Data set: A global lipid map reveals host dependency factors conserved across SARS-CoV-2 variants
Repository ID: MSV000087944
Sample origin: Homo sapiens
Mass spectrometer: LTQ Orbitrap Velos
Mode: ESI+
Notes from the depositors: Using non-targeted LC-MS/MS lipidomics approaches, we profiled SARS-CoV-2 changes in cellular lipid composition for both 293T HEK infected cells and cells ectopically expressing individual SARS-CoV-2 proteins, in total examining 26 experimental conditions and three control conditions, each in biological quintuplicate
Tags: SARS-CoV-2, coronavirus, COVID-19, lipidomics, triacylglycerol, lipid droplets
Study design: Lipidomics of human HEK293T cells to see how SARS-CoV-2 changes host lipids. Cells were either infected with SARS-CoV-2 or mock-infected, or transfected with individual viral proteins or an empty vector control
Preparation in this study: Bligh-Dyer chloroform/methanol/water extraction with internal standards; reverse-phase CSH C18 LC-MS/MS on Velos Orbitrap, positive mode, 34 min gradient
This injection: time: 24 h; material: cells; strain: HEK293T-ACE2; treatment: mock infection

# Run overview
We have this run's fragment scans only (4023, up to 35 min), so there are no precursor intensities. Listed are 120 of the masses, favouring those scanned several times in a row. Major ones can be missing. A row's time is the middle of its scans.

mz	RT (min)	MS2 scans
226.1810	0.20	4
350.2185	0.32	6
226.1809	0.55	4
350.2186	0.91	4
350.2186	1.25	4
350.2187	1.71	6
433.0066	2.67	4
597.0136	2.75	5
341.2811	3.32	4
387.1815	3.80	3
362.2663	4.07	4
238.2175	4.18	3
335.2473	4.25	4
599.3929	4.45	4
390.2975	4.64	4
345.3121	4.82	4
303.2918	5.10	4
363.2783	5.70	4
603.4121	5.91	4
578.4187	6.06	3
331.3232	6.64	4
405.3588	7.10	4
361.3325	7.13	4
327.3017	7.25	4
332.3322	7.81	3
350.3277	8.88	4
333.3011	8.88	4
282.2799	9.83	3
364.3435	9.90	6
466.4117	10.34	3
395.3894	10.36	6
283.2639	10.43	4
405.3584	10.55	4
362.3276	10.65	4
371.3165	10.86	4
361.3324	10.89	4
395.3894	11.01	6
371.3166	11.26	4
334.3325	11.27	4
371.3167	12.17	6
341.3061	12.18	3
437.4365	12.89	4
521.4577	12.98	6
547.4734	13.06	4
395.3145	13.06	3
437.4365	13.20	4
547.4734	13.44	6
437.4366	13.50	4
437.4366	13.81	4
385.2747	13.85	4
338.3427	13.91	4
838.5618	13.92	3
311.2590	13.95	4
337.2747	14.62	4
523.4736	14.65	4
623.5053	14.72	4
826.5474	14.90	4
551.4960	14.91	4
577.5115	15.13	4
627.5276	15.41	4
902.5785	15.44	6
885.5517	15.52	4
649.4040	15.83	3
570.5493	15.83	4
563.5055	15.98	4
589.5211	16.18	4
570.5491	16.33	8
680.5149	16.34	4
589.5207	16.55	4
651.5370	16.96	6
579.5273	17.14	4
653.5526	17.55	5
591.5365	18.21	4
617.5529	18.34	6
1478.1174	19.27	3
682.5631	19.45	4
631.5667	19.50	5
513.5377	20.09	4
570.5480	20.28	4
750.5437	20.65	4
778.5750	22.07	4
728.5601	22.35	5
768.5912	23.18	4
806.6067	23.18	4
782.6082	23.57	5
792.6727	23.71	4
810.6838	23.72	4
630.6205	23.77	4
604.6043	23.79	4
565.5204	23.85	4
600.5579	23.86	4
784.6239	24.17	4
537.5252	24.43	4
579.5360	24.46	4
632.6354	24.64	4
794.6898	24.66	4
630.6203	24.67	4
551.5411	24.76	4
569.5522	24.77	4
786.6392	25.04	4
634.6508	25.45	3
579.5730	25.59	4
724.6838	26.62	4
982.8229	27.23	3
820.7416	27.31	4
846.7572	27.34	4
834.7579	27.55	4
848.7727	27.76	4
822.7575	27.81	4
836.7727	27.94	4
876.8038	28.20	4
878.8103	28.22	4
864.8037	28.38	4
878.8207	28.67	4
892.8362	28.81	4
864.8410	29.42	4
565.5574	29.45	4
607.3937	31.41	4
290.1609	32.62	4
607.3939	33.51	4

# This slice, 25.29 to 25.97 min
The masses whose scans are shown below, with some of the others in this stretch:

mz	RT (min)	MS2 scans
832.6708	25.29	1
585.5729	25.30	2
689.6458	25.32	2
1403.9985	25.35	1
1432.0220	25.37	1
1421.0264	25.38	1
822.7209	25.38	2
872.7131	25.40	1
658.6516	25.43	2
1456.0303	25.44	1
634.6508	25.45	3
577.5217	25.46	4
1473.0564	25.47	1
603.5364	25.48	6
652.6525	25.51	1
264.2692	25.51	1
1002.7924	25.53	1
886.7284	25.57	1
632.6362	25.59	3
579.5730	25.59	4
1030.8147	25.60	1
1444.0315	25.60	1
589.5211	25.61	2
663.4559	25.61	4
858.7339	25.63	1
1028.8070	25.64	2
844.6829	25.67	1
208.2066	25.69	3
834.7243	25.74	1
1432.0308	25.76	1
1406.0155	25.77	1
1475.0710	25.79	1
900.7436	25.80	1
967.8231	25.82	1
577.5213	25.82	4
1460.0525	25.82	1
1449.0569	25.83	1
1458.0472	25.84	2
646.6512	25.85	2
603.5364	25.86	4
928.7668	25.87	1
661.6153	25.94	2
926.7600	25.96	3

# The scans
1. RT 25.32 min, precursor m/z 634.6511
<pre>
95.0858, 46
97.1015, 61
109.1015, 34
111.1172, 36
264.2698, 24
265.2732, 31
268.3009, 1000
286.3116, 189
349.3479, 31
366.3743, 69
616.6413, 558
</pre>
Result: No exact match. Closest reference: Cer 42:1;O2 ([M+H]+ 650.6446), shifted by -15.9949 (-O). (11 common, 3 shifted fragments) Likely C42H83NO2, observed as [M+H]+. Suggests one oxygen fewer (a deoxy form). Treat the relationship as a lead only.
Fragment ions: 616.6413 = C42H82NO+ | 366.3743 = C24H48NO+ | 349.3479 = C24H45O+ | 286.3116 = C18H40NO+ | 268.3009 = C18H38N+ | 111.1172 = C8H15+ | 109.1015 = C8H13+ | 97.1015 = C7H13+ | 95.0858 = C7H11+

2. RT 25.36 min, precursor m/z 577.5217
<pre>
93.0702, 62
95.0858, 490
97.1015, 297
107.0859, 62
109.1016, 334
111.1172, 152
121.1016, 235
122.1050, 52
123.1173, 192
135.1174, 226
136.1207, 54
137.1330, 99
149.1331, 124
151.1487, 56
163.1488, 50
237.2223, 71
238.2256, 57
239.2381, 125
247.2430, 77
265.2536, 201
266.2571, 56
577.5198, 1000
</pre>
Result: Composition C37H69O4+; not identified further. Confidence 1.00. Likely class: Glycerolipids.
Fragment ions: 577.5198 = C37H69O4+ precursor | 265.2536 = C18H33O+ | 247.2430 = C18H31+ | 239.2381 = C16H31O+ | 237.2223 = C16H29O+ | 163.1488 = C12H19+ | 151.1487 = C11H19+ | 149.1331 = C11H17+ | 137.1330 = C10H17+ | 135.1174 = C10H15+ | 123.1173 = C9H15+ | 121.1016 = C9H13+ | 111.1172 = C8H15+ | 109.1016 = C8H13+ | 107.0859 = C8H11+ | 97.1015 = C7H13+ | 95.0858 = C7H11+ | 93.0702 = C7H9+

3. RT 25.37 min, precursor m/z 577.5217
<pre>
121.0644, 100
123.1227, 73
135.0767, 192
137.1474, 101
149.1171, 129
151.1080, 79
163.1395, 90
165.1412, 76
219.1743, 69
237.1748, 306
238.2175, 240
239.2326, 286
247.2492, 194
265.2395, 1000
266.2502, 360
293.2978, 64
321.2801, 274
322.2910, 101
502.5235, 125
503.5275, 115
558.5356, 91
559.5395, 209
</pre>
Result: Composition C37H69O4+; not identified further. This scan alone may not settle the call. Some main peaks are unassigned, so the spectrum may be mixed.

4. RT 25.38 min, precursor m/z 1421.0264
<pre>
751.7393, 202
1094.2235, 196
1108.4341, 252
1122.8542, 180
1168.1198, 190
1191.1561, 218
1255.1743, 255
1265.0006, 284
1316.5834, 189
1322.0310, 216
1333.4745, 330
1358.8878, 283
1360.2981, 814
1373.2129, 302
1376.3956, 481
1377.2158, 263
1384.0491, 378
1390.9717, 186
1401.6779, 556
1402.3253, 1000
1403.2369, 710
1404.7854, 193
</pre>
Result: Ion formula probably C77H148NO17P2+. This scan alone may not settle the call. Some main peaks are unassigned, so the spectrum may be mixed.

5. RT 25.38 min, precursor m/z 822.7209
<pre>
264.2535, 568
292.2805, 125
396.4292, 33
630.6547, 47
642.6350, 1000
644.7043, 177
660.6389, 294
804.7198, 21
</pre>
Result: Composition C50H96NO7+; not identified further. This scan alone may not settle the call.

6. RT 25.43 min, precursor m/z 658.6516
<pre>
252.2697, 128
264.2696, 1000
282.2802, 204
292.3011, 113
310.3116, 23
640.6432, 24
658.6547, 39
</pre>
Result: Lipid: Cer 18:1;O2/26:1 (C44H85NO3, [M+H-H2O]+).
Fragment ions: 658.6547 = C44H84NO2+ precursor | 292.3011 = C20H38N+ | 282.2802 = C18H36NO+ | 264.2696 = C18H34N+ | 252.2697 = C17H34N+

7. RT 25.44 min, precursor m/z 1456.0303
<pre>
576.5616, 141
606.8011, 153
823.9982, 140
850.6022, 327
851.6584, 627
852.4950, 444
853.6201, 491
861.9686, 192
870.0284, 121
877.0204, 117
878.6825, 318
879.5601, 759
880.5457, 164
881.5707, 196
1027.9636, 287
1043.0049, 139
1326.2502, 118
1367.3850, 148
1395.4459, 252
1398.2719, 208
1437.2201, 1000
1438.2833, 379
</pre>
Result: Ion formula probably C81H149O17P2+. Another ion of the same compound would help confirm this. Some main peaks are unassigned, so the spectrum may be mixed.

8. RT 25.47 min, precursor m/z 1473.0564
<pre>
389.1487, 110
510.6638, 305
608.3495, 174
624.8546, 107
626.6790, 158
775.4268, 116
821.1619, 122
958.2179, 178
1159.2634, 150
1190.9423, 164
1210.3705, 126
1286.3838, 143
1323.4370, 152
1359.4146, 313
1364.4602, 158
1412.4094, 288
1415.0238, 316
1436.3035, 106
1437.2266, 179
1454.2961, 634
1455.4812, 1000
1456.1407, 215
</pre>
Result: Ion formula probably C81H152NO17P2+. Some main peaks are unassigned, so the spectrum may be mixed.

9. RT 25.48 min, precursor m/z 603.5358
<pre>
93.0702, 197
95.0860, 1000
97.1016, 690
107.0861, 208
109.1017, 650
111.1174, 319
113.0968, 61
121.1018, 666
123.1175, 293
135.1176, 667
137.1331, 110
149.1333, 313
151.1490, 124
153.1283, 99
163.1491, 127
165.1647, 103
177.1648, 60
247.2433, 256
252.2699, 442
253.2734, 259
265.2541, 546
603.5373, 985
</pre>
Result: C39H71O4+; most likely C39H72O5 as [M+H-H2O]+. No structure assigned. Confidence 0.96. Likely class: Glycerolipids.
Fragment ions: 603.5373 = C39H71O4+ precursor | 265.2541 = C18H33O+ | 247.2433 = C18H31+ | 177.1648 = C13H21+ | 165.1647 = C12H21+ | 163.1491 = C12H19+ | 153.1283 = C10H17O+ | 151.1490 = C11H19+ | 149.1333 = C11H17+ | 137.1331 = C10H17+ | 135.1176 = C10H15+ | 123.1175 = C9H15+ | 121.1018 = C9H13+ | 113.0968 = C7H13O+ | 111.1174 = C8H15+ | 109.1017 = C8H13+ | 107.0861 = C8H11+ | 97.1016 = C7H13+ | 95.0860 = C7H11+ | 93.0702 = C7H9+

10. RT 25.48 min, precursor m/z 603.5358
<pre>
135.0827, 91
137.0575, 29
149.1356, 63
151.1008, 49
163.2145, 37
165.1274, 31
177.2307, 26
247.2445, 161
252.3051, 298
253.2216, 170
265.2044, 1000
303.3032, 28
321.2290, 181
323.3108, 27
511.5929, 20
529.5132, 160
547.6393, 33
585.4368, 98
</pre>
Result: Ion formula probably C39H71O4+. Some main peaks are unassigned, so the spectrum may be mixed.

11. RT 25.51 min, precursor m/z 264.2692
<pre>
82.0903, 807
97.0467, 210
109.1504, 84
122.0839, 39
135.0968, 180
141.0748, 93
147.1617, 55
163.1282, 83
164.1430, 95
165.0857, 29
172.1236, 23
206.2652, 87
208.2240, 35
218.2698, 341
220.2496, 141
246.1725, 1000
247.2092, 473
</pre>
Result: Ion formula probably C18H34N+. Another ion of the same compound would help confirm this. Some main peaks are unassigned, so the spectrum may be mixed.

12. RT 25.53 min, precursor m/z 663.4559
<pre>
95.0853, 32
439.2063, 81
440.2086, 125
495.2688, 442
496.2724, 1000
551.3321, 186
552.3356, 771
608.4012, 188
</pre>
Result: Formula C42H63O4P, ion [M+H]+. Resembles Tris(2,4-di-tert-butylphenyl)phosphate (CC(C)(C)c1ccc(OP(=O)(Oc2ccc(C(C)(C)C)cc2C(C)(C)C)Oc2ccc(C(C)(C)C)cc2C(C)(C)C)c(C(C)(C)C)c1) but not peak for peak; possibly an isomer. Belongs to Organic phosphoric acids and derivatives.
Fragment ions: 608.4012 = C38H57O4P+• | 552.3356 = C34H49O4P+• | 551.3321 = C34H48O4P+ | 496.2724 = C30H41O4P+• | 495.2688 = C30H40O4P+ | 439.2063 = C26H32O4P+

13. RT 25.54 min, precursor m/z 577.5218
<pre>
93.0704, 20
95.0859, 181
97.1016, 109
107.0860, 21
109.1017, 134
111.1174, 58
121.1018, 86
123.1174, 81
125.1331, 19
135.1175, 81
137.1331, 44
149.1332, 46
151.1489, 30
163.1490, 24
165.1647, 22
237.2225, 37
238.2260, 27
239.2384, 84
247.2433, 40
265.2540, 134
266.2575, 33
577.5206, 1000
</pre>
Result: Composition C37H69O4+; not identified further. Confidence 1.00. Likely class: Glycerolipids.
Fragment ions: 577.5206 = C37H69O4+ precursor | 265.2540 = C18H33O+ | 247.2433 = C18H31+ | 239.2384 = C16H31O+ | 237.2225 = C16H29O+ | 165.1647 = C12H21+ | 163.1490 = C12H19+ | 151.1489 = C11H19+ | 149.1332 = C11H17+ | 137.1331 = C10H17+ | 135.1175 = C10H15+ | 125.1331 = C9H17+ | 123.1174 = C9H15+ | 121.1018 = C9H13+ | 111.1174 = C8H15+ | 109.1017 = C8H13+ | 107.0860 = C8H11+ | 97.1016 = C7H13+ | 95.0859 = C7H11+ | 93.0704 = C7H9+

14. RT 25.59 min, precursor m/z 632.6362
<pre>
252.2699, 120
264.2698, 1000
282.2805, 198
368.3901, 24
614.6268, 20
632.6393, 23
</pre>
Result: The fragments point to ceramide: Cer 18:1;O2/24:0, C42H83NO3, [M+H-H2O]+. Double-bond positions are not determined.
Fragment ions: 632.6393 = C42H82NO2+ precursor | 282.2805 = C18H36NO+ | 264.2698 = C18H34N+ | 252.2699 = C17H34N+

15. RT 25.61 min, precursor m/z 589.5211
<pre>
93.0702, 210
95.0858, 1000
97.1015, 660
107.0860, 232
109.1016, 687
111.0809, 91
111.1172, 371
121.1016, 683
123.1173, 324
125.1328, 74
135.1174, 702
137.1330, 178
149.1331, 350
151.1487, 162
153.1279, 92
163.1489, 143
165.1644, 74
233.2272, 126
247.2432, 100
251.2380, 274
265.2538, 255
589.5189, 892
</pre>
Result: C38H69O4+; most likely C38H70O5 as [M+H-H2O]+. No structure assigned. Confidence 0.94. Likely class: Glycerolipids.
Fragment ions: 589.5189 = C38H69O4+ precursor | 265.2538 = C18H33O+ | 251.2380 = C17H31O+ | 247.2432 = C18H31+ | 233.2272 = C17H29+ | 165.1644 = C12H21+ | 163.1489 = C12H19+ | 153.1279 = C10H17O+ | 151.1487 = C11H19+ | 149.1331 = C11H17+ | 137.1330 = C10H17+ | 135.1174 = C10H15+ | 125.1328 = C9H17+ | 123.1173 = C9H15+ | 121.1016 = C9H13+ | 111.1172 = C8H15+ | 111.0809 = C7H11O+ | 109.1016 = C8H13+ | 107.0860 = C8H11+ | 97.1015 = C7H13+ | 95.0858 = C7H11+ | 93.0702 = C7H9+

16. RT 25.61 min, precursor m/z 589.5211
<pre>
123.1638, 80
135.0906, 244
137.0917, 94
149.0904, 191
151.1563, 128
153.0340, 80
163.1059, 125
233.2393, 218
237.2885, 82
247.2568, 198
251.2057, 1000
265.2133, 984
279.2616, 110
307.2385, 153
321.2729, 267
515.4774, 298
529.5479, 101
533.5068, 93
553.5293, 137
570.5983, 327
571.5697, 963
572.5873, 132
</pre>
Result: Composition C38H69O4+; not identified further. This scan alone may not settle the call. Some main peaks are unassigned, so the spectrum may be mixed.

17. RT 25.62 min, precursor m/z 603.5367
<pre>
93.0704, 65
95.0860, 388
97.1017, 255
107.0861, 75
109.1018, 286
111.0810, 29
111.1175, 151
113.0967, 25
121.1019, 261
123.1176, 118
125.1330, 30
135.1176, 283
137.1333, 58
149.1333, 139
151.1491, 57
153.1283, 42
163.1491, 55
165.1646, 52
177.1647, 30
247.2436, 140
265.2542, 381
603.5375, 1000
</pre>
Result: C39H71O4+; most likely C39H72O5 as [M+H-H2O]+. No structure assigned. Confidence 0.96. Likely class: Glycerolipids.
Fragment ions: 603.5375 = C39H71O4+ precursor | 265.2542 = C18H33O+ | 247.2436 = C18H31+ | 177.1647 = C13H21+ | 165.1646 = C12H21+ | 163.1491 = C12H19+ | 153.1283 = C10H17O+ | 151.1491 = C11H19+ | 149.1333 = C11H17+ | 137.1333 = C10H17+ | 135.1176 = C10H15+ | 125.1330 = C9H17+ | 123.1176 = C9H15+ | 121.1019 = C9H13+ | 113.0967 = C7H13O+ | 111.1175 = C8H15+ | 111.0810 = C7H11O+ | 109.1018 = C8H13+ | 107.0861 = C8H11+ | 97.1017 = C7H13+ | 95.0860 = C7H11+ | 93.0704 = C7H9+

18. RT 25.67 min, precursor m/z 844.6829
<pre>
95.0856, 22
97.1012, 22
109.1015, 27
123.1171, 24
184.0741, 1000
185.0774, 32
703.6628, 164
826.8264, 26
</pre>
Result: Formula only (level 4): ion C48H95NO8P+; adduct uncertain.
Fragment ions: 703.6628 = C46H87O4+ | 184.0741 = C5H15NO4P+

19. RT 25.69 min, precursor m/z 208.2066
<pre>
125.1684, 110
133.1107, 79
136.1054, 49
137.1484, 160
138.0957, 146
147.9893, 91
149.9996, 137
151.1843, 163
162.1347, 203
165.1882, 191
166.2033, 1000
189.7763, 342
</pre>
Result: Ion formula probably C14H26N+. This scan alone may not settle the call. Some main peaks are unassigned, so the spectrum may be mixed.

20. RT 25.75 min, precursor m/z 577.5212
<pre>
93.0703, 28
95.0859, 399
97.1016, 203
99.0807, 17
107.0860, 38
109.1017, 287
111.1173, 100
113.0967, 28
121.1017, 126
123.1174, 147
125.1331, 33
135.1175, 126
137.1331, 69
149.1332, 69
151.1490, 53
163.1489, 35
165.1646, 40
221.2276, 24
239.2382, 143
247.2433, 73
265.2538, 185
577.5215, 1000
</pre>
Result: Composition C37H69O4+; not identified further. Confidence 1.00. Likely class: Glycerolipids.
Fragment ions: 577.5215 = C37H69O4+ precursor | 265.2538 = C18H33O+ | 247.2433 = C18H31+ | 239.2382 = C16H31O+ | 221.2276 = C16H29+ | 165.1646 = C12H21+ | 163.1489 = C12H19+ | 151.1490 = C11H19+ | 149.1332 = C11H17+ | 137.1331 = C10H17+ | 135.1175 = C10H15+ | 125.1331 = C9H17+ | 123.1174 = C9H15+ | 121.1017 = C9H13+ | 113.0967 = C7H13O+ | 111.1173 = C8H15+ | 109.1017 = C8H13+ | 107.0860 = C8H11+ | 99.0807 = C6H11O+ | 97.1016 = C7H13+ | 95.0859 = C7H11+ | 93.0703 = C7H9+

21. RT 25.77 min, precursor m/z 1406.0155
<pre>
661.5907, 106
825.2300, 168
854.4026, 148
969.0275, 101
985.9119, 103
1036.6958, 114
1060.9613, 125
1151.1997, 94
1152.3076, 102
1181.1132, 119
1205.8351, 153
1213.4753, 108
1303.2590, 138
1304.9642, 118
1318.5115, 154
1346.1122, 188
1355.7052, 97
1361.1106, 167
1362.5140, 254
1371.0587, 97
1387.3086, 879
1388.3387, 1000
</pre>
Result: Ion formula probably C77H147O17P2+. Another ion of the same compound would help confirm this. Some main peaks are unassigned, so the spectrum may be mixed.

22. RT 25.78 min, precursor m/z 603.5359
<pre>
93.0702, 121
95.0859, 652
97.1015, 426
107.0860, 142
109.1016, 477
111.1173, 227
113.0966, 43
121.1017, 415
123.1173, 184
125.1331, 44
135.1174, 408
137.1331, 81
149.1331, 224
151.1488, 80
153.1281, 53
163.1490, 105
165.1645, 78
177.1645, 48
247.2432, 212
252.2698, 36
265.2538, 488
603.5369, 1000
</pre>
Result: C39H71O4+; most likely C39H72O5 as [M+H-H2O]+. No structure assigned. Confidence 0.96. Likely class: Glycerolipids.
Fragment ions: 603.5369 = C39H71O4+ precursor | 265.2538 = C18H33O+ | 247.2432 = C18H31+ | 177.1645 = C13H21+ | 165.1645 = C12H21+ | 163.1490 = C12H19+ | 153.1281 = C10H17O+ | 151.1488 = C11H19+ | 149.1331 = C11H17+ | 137.1331 = C10H17+ | 135.1174 = C10H15+ | 125.1331 = C9H17+ | 123.1173 = C9H15+ | 121.1017 = C9H13+ | 113.0966 = C7H13O+ | 111.1173 = C8H15+ | 109.1016 = C8H13+ | 107.0860 = C8H11+ | 97.1015 = C7H13+ | 95.0859 = C7H11+ | 93.0702 = C7H9+

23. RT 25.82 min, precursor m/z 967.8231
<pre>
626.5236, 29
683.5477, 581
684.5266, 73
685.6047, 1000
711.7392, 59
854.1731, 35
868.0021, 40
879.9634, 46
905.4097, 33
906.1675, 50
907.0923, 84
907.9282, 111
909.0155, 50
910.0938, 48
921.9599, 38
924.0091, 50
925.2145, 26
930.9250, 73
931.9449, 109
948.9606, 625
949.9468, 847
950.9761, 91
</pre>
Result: Ion formula probably C57H112N2O7P+. This scan alone may not settle the call.

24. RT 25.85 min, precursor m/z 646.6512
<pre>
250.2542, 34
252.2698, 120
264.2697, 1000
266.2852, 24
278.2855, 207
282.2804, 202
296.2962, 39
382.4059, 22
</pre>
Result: Lipid: Cer 18:1;O2/25:0 (C43H85NO3, [M+H-H2O]+).
Fragment ions: 282.2804 = C18H36NO+ | 278.2855 = C19H36N+ | 264.2697 = C18H34N+ | 252.2698 = C17H34N+

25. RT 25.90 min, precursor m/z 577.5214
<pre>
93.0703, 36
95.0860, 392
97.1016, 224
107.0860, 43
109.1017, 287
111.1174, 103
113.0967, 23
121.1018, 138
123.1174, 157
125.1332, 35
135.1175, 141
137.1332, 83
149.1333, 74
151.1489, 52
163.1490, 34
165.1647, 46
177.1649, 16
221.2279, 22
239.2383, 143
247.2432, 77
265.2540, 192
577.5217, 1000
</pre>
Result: Composition C37H69O4+; not identified further. Confidence 1.00. Likely class: Glycerolipids.
Fragment ions: 577.5217 = C37H69O4+ precursor | 265.2540 = C18H33O+ | 247.2432 = C18H31+ | 239.2383 = C16H31O+ | 221.2279 = C16H29+ | 177.1649 = C13H21+ | 165.1647 = C12H21+ | 163.1490 = C12H19+ | 151.1489 = C11H19+ | 149.1333 = C11H17+ | 137.1332 = C10H17+ | 135.1175 = C10H15+ | 125.1332 = C9H17+ | 123.1174 = C9H15+ | 121.1018 = C9H13+ | 113.0967 = C7H13O+ | 111.1174 = C8H15+ | 109.1017 = C8H13+ | 107.0860 = C8H11+ | 97.1016 = C7H13+ | 95.0860 = C7H11+ | 93.0703 = C7H9+

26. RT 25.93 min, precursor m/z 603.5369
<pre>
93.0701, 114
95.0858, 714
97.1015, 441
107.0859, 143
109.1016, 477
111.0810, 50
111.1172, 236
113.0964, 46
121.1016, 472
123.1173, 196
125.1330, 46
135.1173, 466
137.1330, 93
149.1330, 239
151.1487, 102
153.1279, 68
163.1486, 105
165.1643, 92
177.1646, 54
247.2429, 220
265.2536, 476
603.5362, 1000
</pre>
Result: C39H71O4+; most likely C39H72O5 as [M+H-H2O]+. No structure assigned. Confidence 0.96. Likely class: Glycerolipids.
Fragment ions: 603.5362 = C39H71O4+ precursor | 265.2536 = C18H33O+ | 247.2429 = C18H31+ | 177.1646 = C13H21+ | 165.1643 = C12H21+ | 163.1486 = C12H19+ | 153.1279 = C10H17O+ | 151.1487 = C11H19+ | 149.1330 = C11H17+ | 137.1330 = C10H17+ | 135.1173 = C10H15+ | 125.1330 = C9H17+ | 123.1173 = C9H15+ | 121.1016 = C9H13+ | 113.0964 = C7H13O+ | 111.1172 = C8H15+ | 111.0810 = C7H11O+ | 109.1016 = C8H13+ | 107.0859 = C8H11+ | 97.1015 = C7H13+ | 95.0858 = C7H11+ | 93.0701 = C7H9+

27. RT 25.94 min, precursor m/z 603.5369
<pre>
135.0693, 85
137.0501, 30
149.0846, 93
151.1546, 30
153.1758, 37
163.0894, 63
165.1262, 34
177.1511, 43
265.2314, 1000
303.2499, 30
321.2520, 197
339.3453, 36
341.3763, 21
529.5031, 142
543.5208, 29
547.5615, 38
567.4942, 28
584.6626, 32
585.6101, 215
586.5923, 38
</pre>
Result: Composition C39H71O4+; not identified further. This scan alone may not settle the call. Some main peaks are unassigned, so the spectrum may be mixed.

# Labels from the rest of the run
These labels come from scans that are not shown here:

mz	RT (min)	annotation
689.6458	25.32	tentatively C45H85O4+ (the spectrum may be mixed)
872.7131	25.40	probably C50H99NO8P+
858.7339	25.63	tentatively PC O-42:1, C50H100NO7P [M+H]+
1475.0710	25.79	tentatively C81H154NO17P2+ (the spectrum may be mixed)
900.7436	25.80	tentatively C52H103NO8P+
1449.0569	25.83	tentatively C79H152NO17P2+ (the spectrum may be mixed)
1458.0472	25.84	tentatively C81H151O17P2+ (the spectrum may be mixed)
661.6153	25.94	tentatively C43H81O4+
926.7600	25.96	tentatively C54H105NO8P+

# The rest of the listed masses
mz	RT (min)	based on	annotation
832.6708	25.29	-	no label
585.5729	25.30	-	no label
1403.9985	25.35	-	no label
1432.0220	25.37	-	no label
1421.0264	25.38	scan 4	tentatively C77H148NO17P2+ (the spectrum may be mixed)
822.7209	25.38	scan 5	probably C50H96NO7+
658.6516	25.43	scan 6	Cer 18:1;O2/26:1, C44H85NO3 [M+H-H2O]+
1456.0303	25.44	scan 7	tentatively C81H149O17P2+ (the spectrum may be mixed)
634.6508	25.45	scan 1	probably C42H83NO2 [M+H]+
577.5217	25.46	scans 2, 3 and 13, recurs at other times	C37H69O4+ (perhaps background, or a peak's tail)
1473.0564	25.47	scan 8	tentatively C81H152NO17P2+ (the spectrum may be mixed)
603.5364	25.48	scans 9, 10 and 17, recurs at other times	probably C39H72O5 [M+H-H2O]+ (perhaps background, or a peak's tail)
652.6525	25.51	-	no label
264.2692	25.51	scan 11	tentatively C18H34N+ (the spectrum may be mixed)
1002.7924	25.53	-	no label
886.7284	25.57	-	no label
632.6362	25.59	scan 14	Cer 18:1;O2/24:0, C42H83NO3 [M+H-H2O]+
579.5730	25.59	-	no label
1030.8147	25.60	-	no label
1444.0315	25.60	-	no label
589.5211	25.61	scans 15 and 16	probably C38H70O5 [M+H-H2O]+
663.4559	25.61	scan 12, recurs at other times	tentatively Tris(2,4-di-tert-butylphenyl)phosphate or an isomer, C42H63O4P [M+H]+, usually a lab contaminant (perhaps background, or a peak's tail)
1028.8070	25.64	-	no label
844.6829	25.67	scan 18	C48H95NO8P+
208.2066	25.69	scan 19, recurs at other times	tentatively C14H26N+ (the spectrum may be mixed) (perhaps background, or a peak's tail)
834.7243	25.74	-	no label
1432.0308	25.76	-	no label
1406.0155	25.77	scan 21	tentatively C77H147O17P2+ (the spectrum may be mixed)
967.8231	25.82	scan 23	tentatively C57H112N2O7P+
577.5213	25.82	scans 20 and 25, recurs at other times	C37H69O4+ (perhaps background, or a peak's tail)
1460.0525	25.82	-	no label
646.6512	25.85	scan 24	Cer 18:1;O2/25:0, C43H85NO3 [M+H-H2O]+
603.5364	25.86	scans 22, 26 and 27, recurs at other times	probably C39H72O5 [M+H-H2O]+ (perhaps background, or a peak's tail)
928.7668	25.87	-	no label